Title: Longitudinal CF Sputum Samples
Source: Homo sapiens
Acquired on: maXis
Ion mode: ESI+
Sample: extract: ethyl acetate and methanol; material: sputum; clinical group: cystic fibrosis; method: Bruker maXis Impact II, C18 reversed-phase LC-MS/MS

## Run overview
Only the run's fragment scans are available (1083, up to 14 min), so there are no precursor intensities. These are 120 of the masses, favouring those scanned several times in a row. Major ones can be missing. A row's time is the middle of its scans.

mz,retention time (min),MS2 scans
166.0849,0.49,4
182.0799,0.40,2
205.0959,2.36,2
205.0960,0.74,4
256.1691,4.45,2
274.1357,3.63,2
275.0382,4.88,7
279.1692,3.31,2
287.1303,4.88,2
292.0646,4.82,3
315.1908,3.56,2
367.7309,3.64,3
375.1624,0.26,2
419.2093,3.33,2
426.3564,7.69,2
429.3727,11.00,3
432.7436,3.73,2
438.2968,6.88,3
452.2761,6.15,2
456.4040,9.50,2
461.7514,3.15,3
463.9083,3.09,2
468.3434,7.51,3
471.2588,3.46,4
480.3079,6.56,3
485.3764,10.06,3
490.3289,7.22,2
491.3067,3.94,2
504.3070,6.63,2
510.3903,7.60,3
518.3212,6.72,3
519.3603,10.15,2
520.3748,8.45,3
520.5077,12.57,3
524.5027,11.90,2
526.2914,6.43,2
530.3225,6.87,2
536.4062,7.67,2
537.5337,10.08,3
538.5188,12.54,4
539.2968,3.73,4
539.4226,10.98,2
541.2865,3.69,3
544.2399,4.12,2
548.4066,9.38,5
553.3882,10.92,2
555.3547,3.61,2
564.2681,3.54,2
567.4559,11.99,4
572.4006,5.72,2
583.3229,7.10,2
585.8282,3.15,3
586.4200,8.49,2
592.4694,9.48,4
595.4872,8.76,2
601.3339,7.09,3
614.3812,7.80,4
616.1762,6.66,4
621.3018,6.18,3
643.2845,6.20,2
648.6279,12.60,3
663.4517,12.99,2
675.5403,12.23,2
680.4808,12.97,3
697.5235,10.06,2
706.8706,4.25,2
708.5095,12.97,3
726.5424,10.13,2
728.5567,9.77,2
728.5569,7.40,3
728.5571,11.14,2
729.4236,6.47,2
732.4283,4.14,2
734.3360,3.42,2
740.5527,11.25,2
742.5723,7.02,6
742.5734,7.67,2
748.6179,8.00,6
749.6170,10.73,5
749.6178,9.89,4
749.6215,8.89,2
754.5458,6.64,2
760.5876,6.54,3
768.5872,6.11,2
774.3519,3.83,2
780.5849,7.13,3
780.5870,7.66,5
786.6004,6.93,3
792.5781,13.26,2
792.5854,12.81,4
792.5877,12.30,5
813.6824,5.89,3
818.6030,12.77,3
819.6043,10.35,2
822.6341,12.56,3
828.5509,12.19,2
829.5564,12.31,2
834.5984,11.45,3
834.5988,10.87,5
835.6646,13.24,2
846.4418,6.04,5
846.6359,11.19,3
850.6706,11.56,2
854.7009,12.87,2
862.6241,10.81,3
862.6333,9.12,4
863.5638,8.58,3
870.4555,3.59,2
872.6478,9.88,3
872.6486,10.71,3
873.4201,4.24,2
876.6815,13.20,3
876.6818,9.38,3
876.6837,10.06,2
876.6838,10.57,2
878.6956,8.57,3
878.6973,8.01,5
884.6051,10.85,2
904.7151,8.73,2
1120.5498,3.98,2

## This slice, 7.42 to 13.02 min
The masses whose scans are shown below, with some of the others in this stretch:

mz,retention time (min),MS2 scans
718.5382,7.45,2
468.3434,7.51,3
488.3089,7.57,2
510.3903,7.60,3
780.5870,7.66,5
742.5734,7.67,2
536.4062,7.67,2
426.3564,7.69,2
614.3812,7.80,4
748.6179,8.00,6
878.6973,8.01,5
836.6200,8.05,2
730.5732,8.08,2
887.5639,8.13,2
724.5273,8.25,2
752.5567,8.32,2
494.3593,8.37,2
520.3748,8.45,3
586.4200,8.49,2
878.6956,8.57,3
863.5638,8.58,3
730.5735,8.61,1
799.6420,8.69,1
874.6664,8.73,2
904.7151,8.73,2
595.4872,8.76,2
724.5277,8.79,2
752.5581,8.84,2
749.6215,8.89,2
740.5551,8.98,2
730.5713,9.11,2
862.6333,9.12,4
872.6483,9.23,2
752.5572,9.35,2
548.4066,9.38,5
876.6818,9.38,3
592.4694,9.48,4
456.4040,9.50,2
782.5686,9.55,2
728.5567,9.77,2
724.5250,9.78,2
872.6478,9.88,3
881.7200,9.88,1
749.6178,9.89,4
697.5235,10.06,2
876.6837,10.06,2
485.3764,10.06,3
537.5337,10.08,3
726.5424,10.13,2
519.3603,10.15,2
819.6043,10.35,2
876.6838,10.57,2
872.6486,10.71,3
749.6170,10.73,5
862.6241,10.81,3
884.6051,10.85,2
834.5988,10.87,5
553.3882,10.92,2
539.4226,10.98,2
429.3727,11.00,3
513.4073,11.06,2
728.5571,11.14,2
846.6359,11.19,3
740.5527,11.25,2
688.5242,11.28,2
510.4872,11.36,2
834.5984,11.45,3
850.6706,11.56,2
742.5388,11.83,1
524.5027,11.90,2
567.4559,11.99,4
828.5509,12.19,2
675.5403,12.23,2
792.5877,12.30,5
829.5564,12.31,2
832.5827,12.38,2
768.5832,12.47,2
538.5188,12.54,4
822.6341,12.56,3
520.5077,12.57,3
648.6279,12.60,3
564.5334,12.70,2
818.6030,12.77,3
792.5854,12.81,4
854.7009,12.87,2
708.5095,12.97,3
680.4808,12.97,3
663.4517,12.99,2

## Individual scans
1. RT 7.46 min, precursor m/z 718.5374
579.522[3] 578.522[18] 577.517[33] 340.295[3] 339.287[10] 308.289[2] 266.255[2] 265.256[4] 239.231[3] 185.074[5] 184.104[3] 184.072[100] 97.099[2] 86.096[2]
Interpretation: Ion formula C39H77NO8P+; adduct and structure open. Estimated probability 1.00. Class: Glycerophospholipids.
Annotated peaks: m/z 339.287 C21H39O3+; m/z 577.517 C37H69O4+ (C2H8NO4P lost); m/z 578.522 C33H73NO4P+ (C6H4O4 lost)

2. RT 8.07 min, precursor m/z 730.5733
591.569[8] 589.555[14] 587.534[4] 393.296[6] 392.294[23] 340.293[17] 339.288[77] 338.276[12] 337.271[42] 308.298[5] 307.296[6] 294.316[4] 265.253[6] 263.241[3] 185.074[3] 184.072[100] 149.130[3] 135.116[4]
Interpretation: Ion formula C41H81NO7P+; adduct and structure open. Estimated probability 1.00. Class: Glycerophospholipids.
Annotated peaks: m/z 135.116 C10H15+; m/z 307.296 C21H39O+; m/z 337.271 C21H37O3+; m/z 339.288 C21H39O3+; m/z 392.294 C27H38NO+; m/z 587.534 C39H71O3+; m/z 589.555 C39H73O3+ (C2H8NO4P lost); m/z 591.569 C39H75O3+ (C2H6NO4P lost)

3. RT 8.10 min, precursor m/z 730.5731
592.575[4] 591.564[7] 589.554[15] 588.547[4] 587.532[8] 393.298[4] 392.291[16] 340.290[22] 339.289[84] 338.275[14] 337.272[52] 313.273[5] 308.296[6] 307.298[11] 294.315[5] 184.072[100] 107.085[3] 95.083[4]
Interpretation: Ion formula C41H81NO7P+; adduct and structure open. Estimated probability 1.00. Class: Glycerophospholipids.
Annotated peaks: m/z 294.315 C20H40N+; m/z 307.298 C21H39O+; m/z 313.273 C19H37O3+; m/z 337.272 C21H37O3+; m/z 339.289 C21H39O3+; m/z 588.547 C35H75NO3P+ (C6H6O4 lost); m/z 589.554 C39H73O3+ (C2H8NO4P lost); m/z 591.564 C39H75O3+ (C2H6NO4P lost)

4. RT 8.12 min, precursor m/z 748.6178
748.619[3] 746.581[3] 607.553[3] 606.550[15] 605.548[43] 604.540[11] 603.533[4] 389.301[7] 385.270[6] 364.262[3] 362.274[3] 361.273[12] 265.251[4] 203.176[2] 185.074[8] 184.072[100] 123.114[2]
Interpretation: Level 3: PC O-34:0 | C42H86NO7P | [M+H]+. Sum composition; the individual chains are not resolved.
Annotated peaks: m/z 361.273 C23H37O3+; m/z 389.301 C25H41O3+; m/z 604.540 C35H75NO4P+ (C7H12O3 lost); m/z 605.548 C39H73O4+; m/z 748.619 C42H87NO7P+ (precursor)

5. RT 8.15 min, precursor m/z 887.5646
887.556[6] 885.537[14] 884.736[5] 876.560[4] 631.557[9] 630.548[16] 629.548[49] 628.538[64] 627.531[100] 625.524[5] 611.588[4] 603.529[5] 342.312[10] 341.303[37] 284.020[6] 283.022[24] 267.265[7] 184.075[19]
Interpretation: Likely formula C47H83O13P ([M+H]+, ion C47H84O13P+). Estimated probability 0.94.
Annotated peaks: m/z 341.303 C21H41O3+; m/z 603.529 C39H71O4+; m/z 625.524 C38H74O4P+; m/z 627.531 C41H71O4+; m/z 628.538 C41H72O4+•; m/z 629.548 C41H73O4+; m/z 887.556 C47H84O13P+ (precursor)

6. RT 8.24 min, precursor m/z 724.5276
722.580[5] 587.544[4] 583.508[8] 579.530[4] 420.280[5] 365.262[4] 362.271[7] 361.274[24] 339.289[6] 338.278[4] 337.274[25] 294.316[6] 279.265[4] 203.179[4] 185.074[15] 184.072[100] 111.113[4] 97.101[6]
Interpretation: Ion formula C41H75NO7P+; adduct and structure open. Estimated probability 0.94. Class: Glycerophospholipids.
Annotated peaks: m/z 97.101 C7H13+; m/z 203.179 C15H23+; m/z 279.265 C19H35O+; m/z 337.274 C24H35N+•; m/z 361.274 C26H35N+•; m/z 579.530 C37H71O4+ (C4H4NO3P lost); m/z 583.508 C39H67O3+ (C2H8NO4P lost)

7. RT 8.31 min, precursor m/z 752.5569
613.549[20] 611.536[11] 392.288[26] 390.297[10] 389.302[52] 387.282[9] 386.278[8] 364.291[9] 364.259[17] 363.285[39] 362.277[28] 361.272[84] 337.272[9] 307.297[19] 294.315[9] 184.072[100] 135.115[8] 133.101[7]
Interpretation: Ion formula C43H79NO7P+; adduct and structure open. Estimated probability 0.99. Class: Glycerophospholipids.
Annotated peaks: m/z 133.101 C10H13+; m/z 135.115 C10H15+; m/z 294.315 C20H40N+; m/z 307.297 C21H39O+; m/z 337.272 C21H37O3+; m/z 361.272 C23H37O3+; m/z 363.285 C23H39O3+; m/z 364.259 C18H39NO4P+; m/z 386.278 C21H41NO3P+; m/z 389.302 C25H41O3+; m/z 390.297 C24H40NO3+; m/z 392.288 C20H43NO4P+; m/z 611.536 C41H71O3+ (C2H8NO4P lost); m/z 613.549 C41H73O3+ (C2H6NO4P lost)

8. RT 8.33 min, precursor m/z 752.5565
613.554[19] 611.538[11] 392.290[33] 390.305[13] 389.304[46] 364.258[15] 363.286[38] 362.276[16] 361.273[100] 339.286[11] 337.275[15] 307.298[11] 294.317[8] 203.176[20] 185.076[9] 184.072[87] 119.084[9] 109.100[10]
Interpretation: Ion formula C43H79NO7P+; adduct and structure open. Estimated probability 0.99. Class: Glycerophospholipids.
Annotated peaks: m/z 109.100 C8H13+; m/z 307.298 C21H39O+; m/z 337.275 C24H35N+•; m/z 339.286 C21H39O3+; m/z 361.273 C23H37O3+; m/z 363.286 C23H39O3+; m/z 364.258 C18H39NO4P+; m/z 389.304 C25H41O3+; m/z 611.538 C41H71O3+ (C2H8NO4P lost); m/z 613.554 C41H73O3+ (C2H6NO4P lost)

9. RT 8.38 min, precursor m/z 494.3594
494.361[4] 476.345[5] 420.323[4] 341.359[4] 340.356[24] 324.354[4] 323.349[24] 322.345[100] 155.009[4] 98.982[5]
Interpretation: [M+H]+ of LPE O-20:1, C25H52NO6P; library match, given at the level the spectrum supports. The chain is known only by its carbons and double bonds. (ether lysophosphatidylethanolamine).
Annotated peaks: m/z 155.009 C3H8O5P+; m/z 322.345 C22H44N+ (C3H9O6P lost); m/z 340.356 C22H46NO+ (C3H7O5P lost); m/z 420.323 C22H47NO4P+ (C3H6O2 lost); m/z 476.345 C25H51NO5P+ (H2O lost); m/z 494.361 C25H53NO6P+ (precursor)

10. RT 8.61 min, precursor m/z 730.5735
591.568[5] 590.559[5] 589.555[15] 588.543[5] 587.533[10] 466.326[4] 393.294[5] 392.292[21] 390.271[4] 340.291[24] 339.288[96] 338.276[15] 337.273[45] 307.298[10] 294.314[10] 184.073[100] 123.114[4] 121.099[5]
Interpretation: Ion formula C41H81NO7P+; adduct and structure open. Estimated probability 1.00. Class: Glycerophospholipids.
Annotated peaks: m/z 294.314 C20H40N+; m/z 307.298 C21H39O+; m/z 337.273 C21H37O3+; m/z 339.288 C21H39O3+; m/z 392.292 C27H38NO+; m/z 587.533 C39H71O3+; m/z 588.543 C35H75NO3P+ (C6H6O4 lost); m/z 591.568 C39H75O3+ (C2H6NO4P lost)

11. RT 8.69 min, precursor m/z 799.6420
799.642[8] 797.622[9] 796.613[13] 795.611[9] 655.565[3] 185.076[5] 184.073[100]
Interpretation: Tentatively the lipid PC O-38:3 (C46H88NO7P, [M+H]+). The selected precursor is its M+1 isotope peak. Estimated probability 0.50.

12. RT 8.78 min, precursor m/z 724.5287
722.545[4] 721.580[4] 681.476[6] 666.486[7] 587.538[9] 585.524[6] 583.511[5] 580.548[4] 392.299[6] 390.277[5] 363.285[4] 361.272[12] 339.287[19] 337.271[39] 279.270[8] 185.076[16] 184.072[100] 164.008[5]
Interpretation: Ion formula C41H75NO7P+; adduct and structure open. Estimated probability 0.94. Class: Glycerophospholipids.
Annotated peaks: m/z 337.271 C21H37O3+; m/z 339.287 C21H39O3+; m/z 361.272 C23H37O3+; m/z 390.277 C27H36NO+; m/z 587.538 C39H71O3+ (C2H4NO4P lost)

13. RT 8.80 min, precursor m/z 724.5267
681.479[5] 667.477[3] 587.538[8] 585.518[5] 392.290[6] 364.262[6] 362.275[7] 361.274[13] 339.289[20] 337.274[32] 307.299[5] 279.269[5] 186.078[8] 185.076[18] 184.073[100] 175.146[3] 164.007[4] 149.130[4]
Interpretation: Ion formula C41H75NO7P+; adduct and structure open. Estimated probability 0.94. Class: Glycerophospholipids.
Annotated peaks: m/z 307.299 C21H39O+; m/z 337.274 C24H35N+•; m/z 339.289 C24H37N+•; m/z 361.274 C26H35N+•; m/z 364.262 C25H34NO+; m/z 585.518 C39H69O3+ (C2H6NO4P lost); m/z 587.538 C39H71O3+ (C2H4NO4P lost); m/z 681.479 C39H70O7P+ (C2H5N lost)

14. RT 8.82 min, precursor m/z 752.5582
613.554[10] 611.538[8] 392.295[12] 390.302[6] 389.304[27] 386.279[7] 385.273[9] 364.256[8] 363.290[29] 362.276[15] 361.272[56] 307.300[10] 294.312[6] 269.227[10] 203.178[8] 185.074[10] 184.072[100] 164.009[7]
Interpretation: Ion formula C43H79NO7P+; adduct and structure open. Estimated probability 0.99. Class: Glycerophospholipids.
Annotated peaks: m/z 164.009 C4H7NO4P+; m/z 203.178 C15H23+; m/z 361.272 C23H37O3+; m/z 363.290 C26H37N+•; m/z 385.273 C25H37O3+; m/z 386.279 C21H41NO3P+; m/z 389.304 C25H41O3+; m/z 611.538 C41H71O3+ (C2H8NO4P lost); m/z 613.554 C41H73O3+ (C2H6NO4P lost)

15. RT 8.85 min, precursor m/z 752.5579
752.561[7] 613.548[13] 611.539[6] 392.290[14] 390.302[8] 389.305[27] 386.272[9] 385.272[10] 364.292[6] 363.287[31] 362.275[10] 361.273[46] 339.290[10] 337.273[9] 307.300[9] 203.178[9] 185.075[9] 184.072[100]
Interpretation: Ion formula C43H79NO7P+; adduct and structure open. Estimated probability 0.99. Class: Glycerophospholipids.
Annotated peaks: m/z 203.178 C15H23+; m/z 337.273 C21H37O3+; m/z 363.287 C23H39O3+; m/z 385.272 C25H37O3+; m/z 389.305 C28H39N+•; m/z 613.548 C41H73O3+ (C2H6NO4P lost); m/z 752.561 C43H79NO7P+ (precursor)

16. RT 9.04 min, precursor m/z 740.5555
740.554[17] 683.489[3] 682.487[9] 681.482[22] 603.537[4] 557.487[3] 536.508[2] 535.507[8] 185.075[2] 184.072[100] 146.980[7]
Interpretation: Ion formula C40H80NNaO7P+; adduct and structure open. Estimated probability 0.93.
Annotated peaks: m/z 146.980 C2H5NaO4P+; m/z 535.507 C35H67O3+; m/z 681.482 C37H71NaO7P+ (C3H9N lost); m/z 740.554 C40H80NNaO7P+ (precursor)

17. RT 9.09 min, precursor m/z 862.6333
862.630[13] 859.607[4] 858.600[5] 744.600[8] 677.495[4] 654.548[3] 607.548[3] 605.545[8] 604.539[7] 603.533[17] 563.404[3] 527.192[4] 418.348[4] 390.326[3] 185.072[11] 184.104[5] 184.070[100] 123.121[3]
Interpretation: Level 3: PC 42:6 | C50H88NO8P | [M+H]+.
Annotated peaks: m/z 605.545 C39H73O4+; m/z 744.600 C46H83NO4P+ (C4H6O4 lost); m/z 862.630 C50H89NO8P+ (precursor)

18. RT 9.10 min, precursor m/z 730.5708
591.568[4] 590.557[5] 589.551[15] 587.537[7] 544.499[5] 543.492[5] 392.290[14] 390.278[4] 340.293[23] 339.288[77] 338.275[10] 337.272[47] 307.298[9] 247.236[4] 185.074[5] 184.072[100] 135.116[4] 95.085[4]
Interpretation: Ion formula C41H81NO7P+; adduct and structure open. Estimated probability 1.00. Class: Glycerophospholipids.
Annotated peaks: m/z 307.298 C21H39O+; m/z 337.272 C21H37O3+; m/z 339.288 C21H39O3+; m/z 587.537 C39H71O3+; m/z 589.551 C39H73O3+ (C2H8NO4P lost)

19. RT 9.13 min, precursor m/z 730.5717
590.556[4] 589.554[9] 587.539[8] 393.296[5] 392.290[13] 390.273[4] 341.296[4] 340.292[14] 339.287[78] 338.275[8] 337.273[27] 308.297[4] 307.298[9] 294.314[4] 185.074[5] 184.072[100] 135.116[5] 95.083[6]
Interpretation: Ion formula C41H81NO7P+; adduct and structure open. Estimated probability 1.00. Class: Glycerophospholipids.
Annotated peaks: m/z 135.116 C10H15+; m/z 307.298 C21H39O+; m/z 337.273 C21H37O3+; m/z 339.287 C21H39O3+; m/z 390.273 C20H41NO4P+; m/z 589.554 C39H73O3+ (C2H8NO4P lost)

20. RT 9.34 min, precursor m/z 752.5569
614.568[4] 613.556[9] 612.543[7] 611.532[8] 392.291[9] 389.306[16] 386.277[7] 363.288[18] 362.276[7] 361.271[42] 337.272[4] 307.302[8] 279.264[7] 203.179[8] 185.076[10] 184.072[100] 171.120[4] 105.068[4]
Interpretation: Ion formula C43H79NO7P+; adduct and structure open. Estimated probability 0.99.
Annotated peaks: m/z 105.068 C8H9+; m/z 203.179 C15H23+; m/z 337.272 C21H37O3+; m/z 361.271 C23H37O3+; m/z 363.288 C23H39O3+; m/z 389.306 C28H39N+•; m/z 612.543 C37H75NO3P+ (C6H4O4 lost)

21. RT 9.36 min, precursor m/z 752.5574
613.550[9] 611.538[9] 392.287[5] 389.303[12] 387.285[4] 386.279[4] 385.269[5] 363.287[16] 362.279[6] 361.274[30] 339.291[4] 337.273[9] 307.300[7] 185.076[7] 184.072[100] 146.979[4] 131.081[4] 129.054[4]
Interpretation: Ion formula C43H79NO7P+; adduct and structure open. Estimated probability 0.99. Class: Glycerophospholipids.
Annotated peaks: m/z 337.273 C21H37O3+; m/z 363.287 C23H39O3+; m/z 389.303 C25H41O3+; m/z 611.538 C41H71O3+ (C2H8NO4P lost); m/z 613.550 C41H73O3+ (C2H6NO4P lost)

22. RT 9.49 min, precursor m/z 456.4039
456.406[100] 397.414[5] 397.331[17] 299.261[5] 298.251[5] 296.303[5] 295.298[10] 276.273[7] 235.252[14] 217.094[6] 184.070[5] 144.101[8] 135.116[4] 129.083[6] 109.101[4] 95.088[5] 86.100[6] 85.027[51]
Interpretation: Fragments are those of a acylcarnitine. Mass fits CAR 20:0, C27H53NO4, as [M+H]+. Branching and the place of the chain on the backbone are not determined.
Annotated peaks: m/z 109.101 C8H13+; m/z 135.116 C10H15+; m/z 144.101 C7H14NO2+; m/z 295.298 C20H39O+ (C7H15NO3 lost); m/z 397.331 C24H45O4+ (C3H9N lost); m/z 456.406 C27H54NO4+ (precursor)

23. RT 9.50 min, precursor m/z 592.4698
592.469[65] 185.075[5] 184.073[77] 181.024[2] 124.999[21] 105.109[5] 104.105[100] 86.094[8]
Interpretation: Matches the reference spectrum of LPC O-24:1: C32H66NO6P, ion [M+H]+. Double-bond position and branching are not determined.
Annotated peaks: m/z 104.105 C5H14NO+; m/z 124.999 C2H6O4P+; m/z 592.469 C32H67NO6P+ (precursor)

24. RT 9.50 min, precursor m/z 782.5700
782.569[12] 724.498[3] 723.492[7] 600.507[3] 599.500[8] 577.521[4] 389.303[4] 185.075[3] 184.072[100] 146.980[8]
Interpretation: Ion formula C42H82NNaO8P+; adduct and structure open. Estimated probability 0.97. Class: Glycerophospholipids.
Annotated peaks: m/z 146.980 C2H5NaO4P+; m/z 389.303 C25H41O3+; m/z 723.492 C39H73NaO8P+ (C3H9N lost); m/z 782.569 C42H82NNaO8P+ (precursor)

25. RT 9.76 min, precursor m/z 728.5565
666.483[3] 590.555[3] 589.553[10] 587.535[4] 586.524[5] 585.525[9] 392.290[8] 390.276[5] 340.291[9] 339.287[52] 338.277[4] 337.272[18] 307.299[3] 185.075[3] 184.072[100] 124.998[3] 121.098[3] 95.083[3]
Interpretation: Ion formula C41H79NO7P+; adduct and structure open. Estimated probability 1.00. Class: Glycerophospholipids.
Annotated peaks: m/z 337.272 C21H37O3+; m/z 339.287 C21H39O3+; m/z 390.276 C27H36NO+; m/z 587.535 C39H71O3+ (C2H8NO4P lost); m/z 589.553 C39H73O3+ (C2H6NO4P lost)

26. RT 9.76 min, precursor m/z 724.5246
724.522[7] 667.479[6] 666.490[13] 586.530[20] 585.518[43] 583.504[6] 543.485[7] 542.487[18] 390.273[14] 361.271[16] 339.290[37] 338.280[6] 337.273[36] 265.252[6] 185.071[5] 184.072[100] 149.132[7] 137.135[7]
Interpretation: Ion formula C41H75NO7P+; adduct and structure open. Estimated probability 0.97. Class: Glycerophospholipids.
Annotated peaks: m/z 149.132 C11H17+; m/z 265.252 C18H33O+; m/z 337.273 C21H37O3+; m/z 338.280 C17H41NO3P+; m/z 339.290 C24H37N+•; m/z 361.271 C23H37O3+; m/z 390.273 C20H41NO4P+; m/z 543.485 C33H68O3P+ (C8H7NO4 lost); m/z 583.504 C39H67O3+ (C2H8NO4P lost); m/z 585.518 C39H69O3+ (C2H6NO4P lost); m/z 666.490 C39H71O6P+•; m/z 724.522 C41H75NO7P+ (precursor)

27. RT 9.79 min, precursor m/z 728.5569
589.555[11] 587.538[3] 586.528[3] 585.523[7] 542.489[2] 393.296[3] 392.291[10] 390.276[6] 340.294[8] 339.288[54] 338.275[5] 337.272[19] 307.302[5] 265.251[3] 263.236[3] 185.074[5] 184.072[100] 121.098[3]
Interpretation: Ion formula C41H79NO7P+; adduct and structure open. Estimated probability 1.00. Class: Glycerophospholipids.
Annotated peaks: m/z 337.272 C21H37O3+; m/z 339.288 C21H39O3+; m/z 585.523 C39H69O3+

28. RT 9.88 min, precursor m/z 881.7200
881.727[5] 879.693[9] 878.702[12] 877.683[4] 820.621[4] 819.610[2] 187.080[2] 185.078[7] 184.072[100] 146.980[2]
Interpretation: Tentatively the lipid PC O-44:4 (C52H98NO7P, [M+H]+). The selected precursor is its M+1 isotope peak. Estimated probability 0.55.

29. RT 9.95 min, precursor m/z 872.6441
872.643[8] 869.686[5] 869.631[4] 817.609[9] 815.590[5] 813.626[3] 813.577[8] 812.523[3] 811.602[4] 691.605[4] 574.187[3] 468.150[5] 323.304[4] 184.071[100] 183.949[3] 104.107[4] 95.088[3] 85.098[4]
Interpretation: Ion formula C50H92NNaO7P+; adduct and structure open. Estimated probability 0.91. Class: Glycerophospholipids. Another ion of the same compound would help confirm this.
Annotated peaks: m/z 104.107 C5H14NO+; m/z 817.609 C49H86O7P+; m/z 872.643 C50H92NNaO7P+ (precursor)

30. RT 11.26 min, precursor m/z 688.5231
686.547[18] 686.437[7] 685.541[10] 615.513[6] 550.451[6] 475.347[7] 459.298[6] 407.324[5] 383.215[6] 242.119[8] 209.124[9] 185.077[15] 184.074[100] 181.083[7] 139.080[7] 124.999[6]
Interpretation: Level 3: PC O-30:2 | C38H74NO7P | [M+H]+. Only the total of carbons and double bonds is known.
Annotated peaks: m/z 124.999 C2H6O4P+; m/z 383.215 C17H36O7P+; m/z 407.324 C22H48O4P+

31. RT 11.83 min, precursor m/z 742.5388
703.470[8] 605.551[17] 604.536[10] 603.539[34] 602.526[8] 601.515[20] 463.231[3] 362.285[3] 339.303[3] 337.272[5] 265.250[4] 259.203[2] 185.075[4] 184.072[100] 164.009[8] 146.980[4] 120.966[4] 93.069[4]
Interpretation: Ion formula C41H77NO8P+; adduct and structure open. Estimated probability 1.00. Class: Glycerophospholipids.
Annotated peaks: m/z 265.250 C18H33O+; m/z 337.272 C21H37O3+; m/z 601.515 C39H69O4+ (C2H8NO4P lost); m/z 602.526 C35H73NO4P+ (C6H4O4 lost)

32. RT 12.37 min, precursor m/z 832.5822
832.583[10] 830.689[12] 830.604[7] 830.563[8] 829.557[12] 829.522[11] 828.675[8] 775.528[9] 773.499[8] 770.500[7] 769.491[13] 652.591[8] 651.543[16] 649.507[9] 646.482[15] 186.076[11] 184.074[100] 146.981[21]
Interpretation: [M+H]+ of PC 40:7, C48H82NO8P. Estimated probability 0.90.

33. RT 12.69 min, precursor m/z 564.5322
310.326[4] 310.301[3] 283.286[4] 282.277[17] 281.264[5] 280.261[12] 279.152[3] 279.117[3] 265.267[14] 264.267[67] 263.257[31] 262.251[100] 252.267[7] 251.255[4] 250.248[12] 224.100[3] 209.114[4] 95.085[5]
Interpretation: [M+H]+ of Cer 36:2;O2, C36H69NO3 (rule-based lipid annotation).
Annotated peaks: m/z 95.085 C7H11+; m/z 252.267 C17H34N+; m/z 262.251 C18H32N+; m/z 264.267 C18H34N+; m/z 280.261 C18H34NO+; m/z 282.277 C18H36NO+

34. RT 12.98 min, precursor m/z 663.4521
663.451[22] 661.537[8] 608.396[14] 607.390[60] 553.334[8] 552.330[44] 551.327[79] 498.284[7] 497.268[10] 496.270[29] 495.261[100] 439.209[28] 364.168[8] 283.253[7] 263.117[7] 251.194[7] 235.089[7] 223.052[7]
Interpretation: Ion formula C42H64O4P+; adduct and structure open. Estimated probability 0.95. Class: Organic phosphoric acids and derivatives.
Annotated peaks: m/z 495.261 C30H40O4P+ (C12H24 lost); m/z 496.270 C30H41O4P+•; m/z 551.327 C34H48O4P+ (C8H16 lost); m/z 552.330 C34H49O4P+•; m/z 607.390 C38H56O4P+ (C4H8 lost); m/z 663.451 C42H64O4P+ (precursor)

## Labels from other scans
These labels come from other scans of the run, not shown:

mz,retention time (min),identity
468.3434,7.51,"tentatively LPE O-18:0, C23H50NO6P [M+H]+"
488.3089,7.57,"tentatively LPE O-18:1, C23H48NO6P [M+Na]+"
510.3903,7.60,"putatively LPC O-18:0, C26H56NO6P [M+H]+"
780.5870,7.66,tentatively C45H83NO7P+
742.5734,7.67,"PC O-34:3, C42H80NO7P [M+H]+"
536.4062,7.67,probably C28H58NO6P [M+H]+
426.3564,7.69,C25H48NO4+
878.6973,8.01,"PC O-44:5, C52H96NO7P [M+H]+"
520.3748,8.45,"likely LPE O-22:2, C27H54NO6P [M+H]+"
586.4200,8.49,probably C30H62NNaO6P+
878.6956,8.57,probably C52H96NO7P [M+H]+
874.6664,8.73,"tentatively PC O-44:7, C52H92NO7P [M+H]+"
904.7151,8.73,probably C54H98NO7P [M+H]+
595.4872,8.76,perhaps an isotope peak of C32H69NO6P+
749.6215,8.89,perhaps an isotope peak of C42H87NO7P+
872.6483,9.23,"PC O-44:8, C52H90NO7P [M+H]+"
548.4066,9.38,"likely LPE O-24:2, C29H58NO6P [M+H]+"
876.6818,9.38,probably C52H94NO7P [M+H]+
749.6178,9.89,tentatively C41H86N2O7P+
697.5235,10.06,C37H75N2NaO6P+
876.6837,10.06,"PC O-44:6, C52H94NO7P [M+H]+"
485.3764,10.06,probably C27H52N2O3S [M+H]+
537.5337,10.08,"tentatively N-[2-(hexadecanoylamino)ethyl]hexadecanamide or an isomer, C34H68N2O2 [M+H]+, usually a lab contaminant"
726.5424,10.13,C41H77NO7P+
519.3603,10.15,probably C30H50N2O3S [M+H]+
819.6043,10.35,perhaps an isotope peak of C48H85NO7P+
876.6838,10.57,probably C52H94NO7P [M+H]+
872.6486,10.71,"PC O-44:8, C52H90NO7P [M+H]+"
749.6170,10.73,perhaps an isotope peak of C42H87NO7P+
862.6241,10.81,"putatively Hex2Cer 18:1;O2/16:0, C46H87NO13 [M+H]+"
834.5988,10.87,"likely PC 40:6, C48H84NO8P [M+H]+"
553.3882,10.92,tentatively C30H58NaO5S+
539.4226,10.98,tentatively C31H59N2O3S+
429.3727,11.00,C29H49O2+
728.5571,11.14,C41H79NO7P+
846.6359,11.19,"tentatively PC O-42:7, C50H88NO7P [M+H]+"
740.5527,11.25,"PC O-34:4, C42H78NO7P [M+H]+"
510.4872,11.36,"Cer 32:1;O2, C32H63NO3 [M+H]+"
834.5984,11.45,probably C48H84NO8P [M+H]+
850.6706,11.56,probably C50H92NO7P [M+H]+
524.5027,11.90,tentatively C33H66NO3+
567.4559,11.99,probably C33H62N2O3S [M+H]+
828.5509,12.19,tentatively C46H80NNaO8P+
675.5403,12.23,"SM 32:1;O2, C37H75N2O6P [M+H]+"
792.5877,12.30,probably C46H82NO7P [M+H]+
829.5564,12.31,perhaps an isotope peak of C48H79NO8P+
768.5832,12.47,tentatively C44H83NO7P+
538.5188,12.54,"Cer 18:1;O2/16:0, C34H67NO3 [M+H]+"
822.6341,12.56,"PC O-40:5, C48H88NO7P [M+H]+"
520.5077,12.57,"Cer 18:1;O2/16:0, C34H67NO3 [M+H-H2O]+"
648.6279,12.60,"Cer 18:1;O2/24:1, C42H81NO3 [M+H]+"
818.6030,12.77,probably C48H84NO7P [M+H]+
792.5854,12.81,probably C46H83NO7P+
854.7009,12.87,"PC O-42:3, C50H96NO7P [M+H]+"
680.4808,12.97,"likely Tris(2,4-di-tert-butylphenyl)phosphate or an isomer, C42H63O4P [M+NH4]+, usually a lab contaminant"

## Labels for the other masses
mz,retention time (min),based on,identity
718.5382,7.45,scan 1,C39H77NO8P+
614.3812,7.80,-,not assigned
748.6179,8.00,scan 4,"PC O-34:0, C42H86NO7P [M+H]+"
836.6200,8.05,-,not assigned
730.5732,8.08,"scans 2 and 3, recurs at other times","C41H81NO7P+ (perhaps background, or a peak's tail)"
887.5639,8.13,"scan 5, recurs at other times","probably C47H83O13P [M+H]+ (perhaps background, or a peak's tail)"
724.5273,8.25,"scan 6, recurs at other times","C41H75NO7P+ (perhaps background, or a peak's tail)"
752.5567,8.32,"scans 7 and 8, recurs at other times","C43H79NO7P+ (perhaps background, or a peak's tail)"
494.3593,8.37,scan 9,"putatively LPE O-20:1, C25H52NO6P [M+H]+"
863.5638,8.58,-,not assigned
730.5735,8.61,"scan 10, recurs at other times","C41H81NO7P+ (perhaps background, or a peak's tail)"
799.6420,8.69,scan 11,perhaps an isotope peak of C46H89NO7P+
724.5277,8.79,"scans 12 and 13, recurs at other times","C41H75NO7P+ (perhaps background, or a peak's tail)"
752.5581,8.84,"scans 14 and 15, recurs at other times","C43H79NO7P+ (perhaps background, or a peak's tail)"
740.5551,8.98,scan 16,C40H80NNaO7P+
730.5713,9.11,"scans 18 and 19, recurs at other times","C41H81NO7P+ (perhaps background, or a peak's tail)"
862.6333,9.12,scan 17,"PC 42:6, C50H88NO8P [M+H]+"
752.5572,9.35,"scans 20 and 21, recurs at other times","C43H79NO7P+ (perhaps background, or a peak's tail)"
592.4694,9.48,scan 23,"putatively LPC O-24:1, C32H66NO6P [M+H]+"
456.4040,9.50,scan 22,"CAR 20:0, C27H53NO4 [M+H]+"
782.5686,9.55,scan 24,C42H82NNaO8P+
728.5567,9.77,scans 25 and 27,C41H79NO7P+
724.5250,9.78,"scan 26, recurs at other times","C41H75NO7P+ (perhaps background, or a peak's tail)"
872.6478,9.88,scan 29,probably C50H92NNaO7P+
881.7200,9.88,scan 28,perhaps an isotope peak of C52H99NO7P+
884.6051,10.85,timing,probably [M+Na]+ of the molecule that gives 862.6241 (putatively Hex2Cer 18:1;O2/16:0)
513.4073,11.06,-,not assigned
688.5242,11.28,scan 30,"PC O-30:2, C38H74NO7P [M+H]+"
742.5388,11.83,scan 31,C41H77NO8P+
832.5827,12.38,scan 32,"PC 40:7, C48H82NO8P [M+H]+"
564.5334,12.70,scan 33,"Cer 36:2;O2, C36H69NO3 [M+H]+"
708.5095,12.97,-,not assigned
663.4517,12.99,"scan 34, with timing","probably [M+H]+ of the molecule that gives 680.4808 (likely Tris(2,4-di-tert-butylphenyl)phosphate or an isomer), usually a lab contaminant"

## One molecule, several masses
- At 10.81 min, 2 masses probably come from one molecule, putatively Hex2Cer 18:1;O2/16:0 (C46H87NO13): 862.6241 [M+H]+ and 884.6051 [M+Na]+.
- At 12.97 min, 2 masses probably come from one molecule, likely Tris(2,4-di-tert-butylphenyl)phosphate or an isomer (C42H63O4P), usually a lab contaminant: 680.4808 [M+NH4]+ and 663.4517 [M+H]+.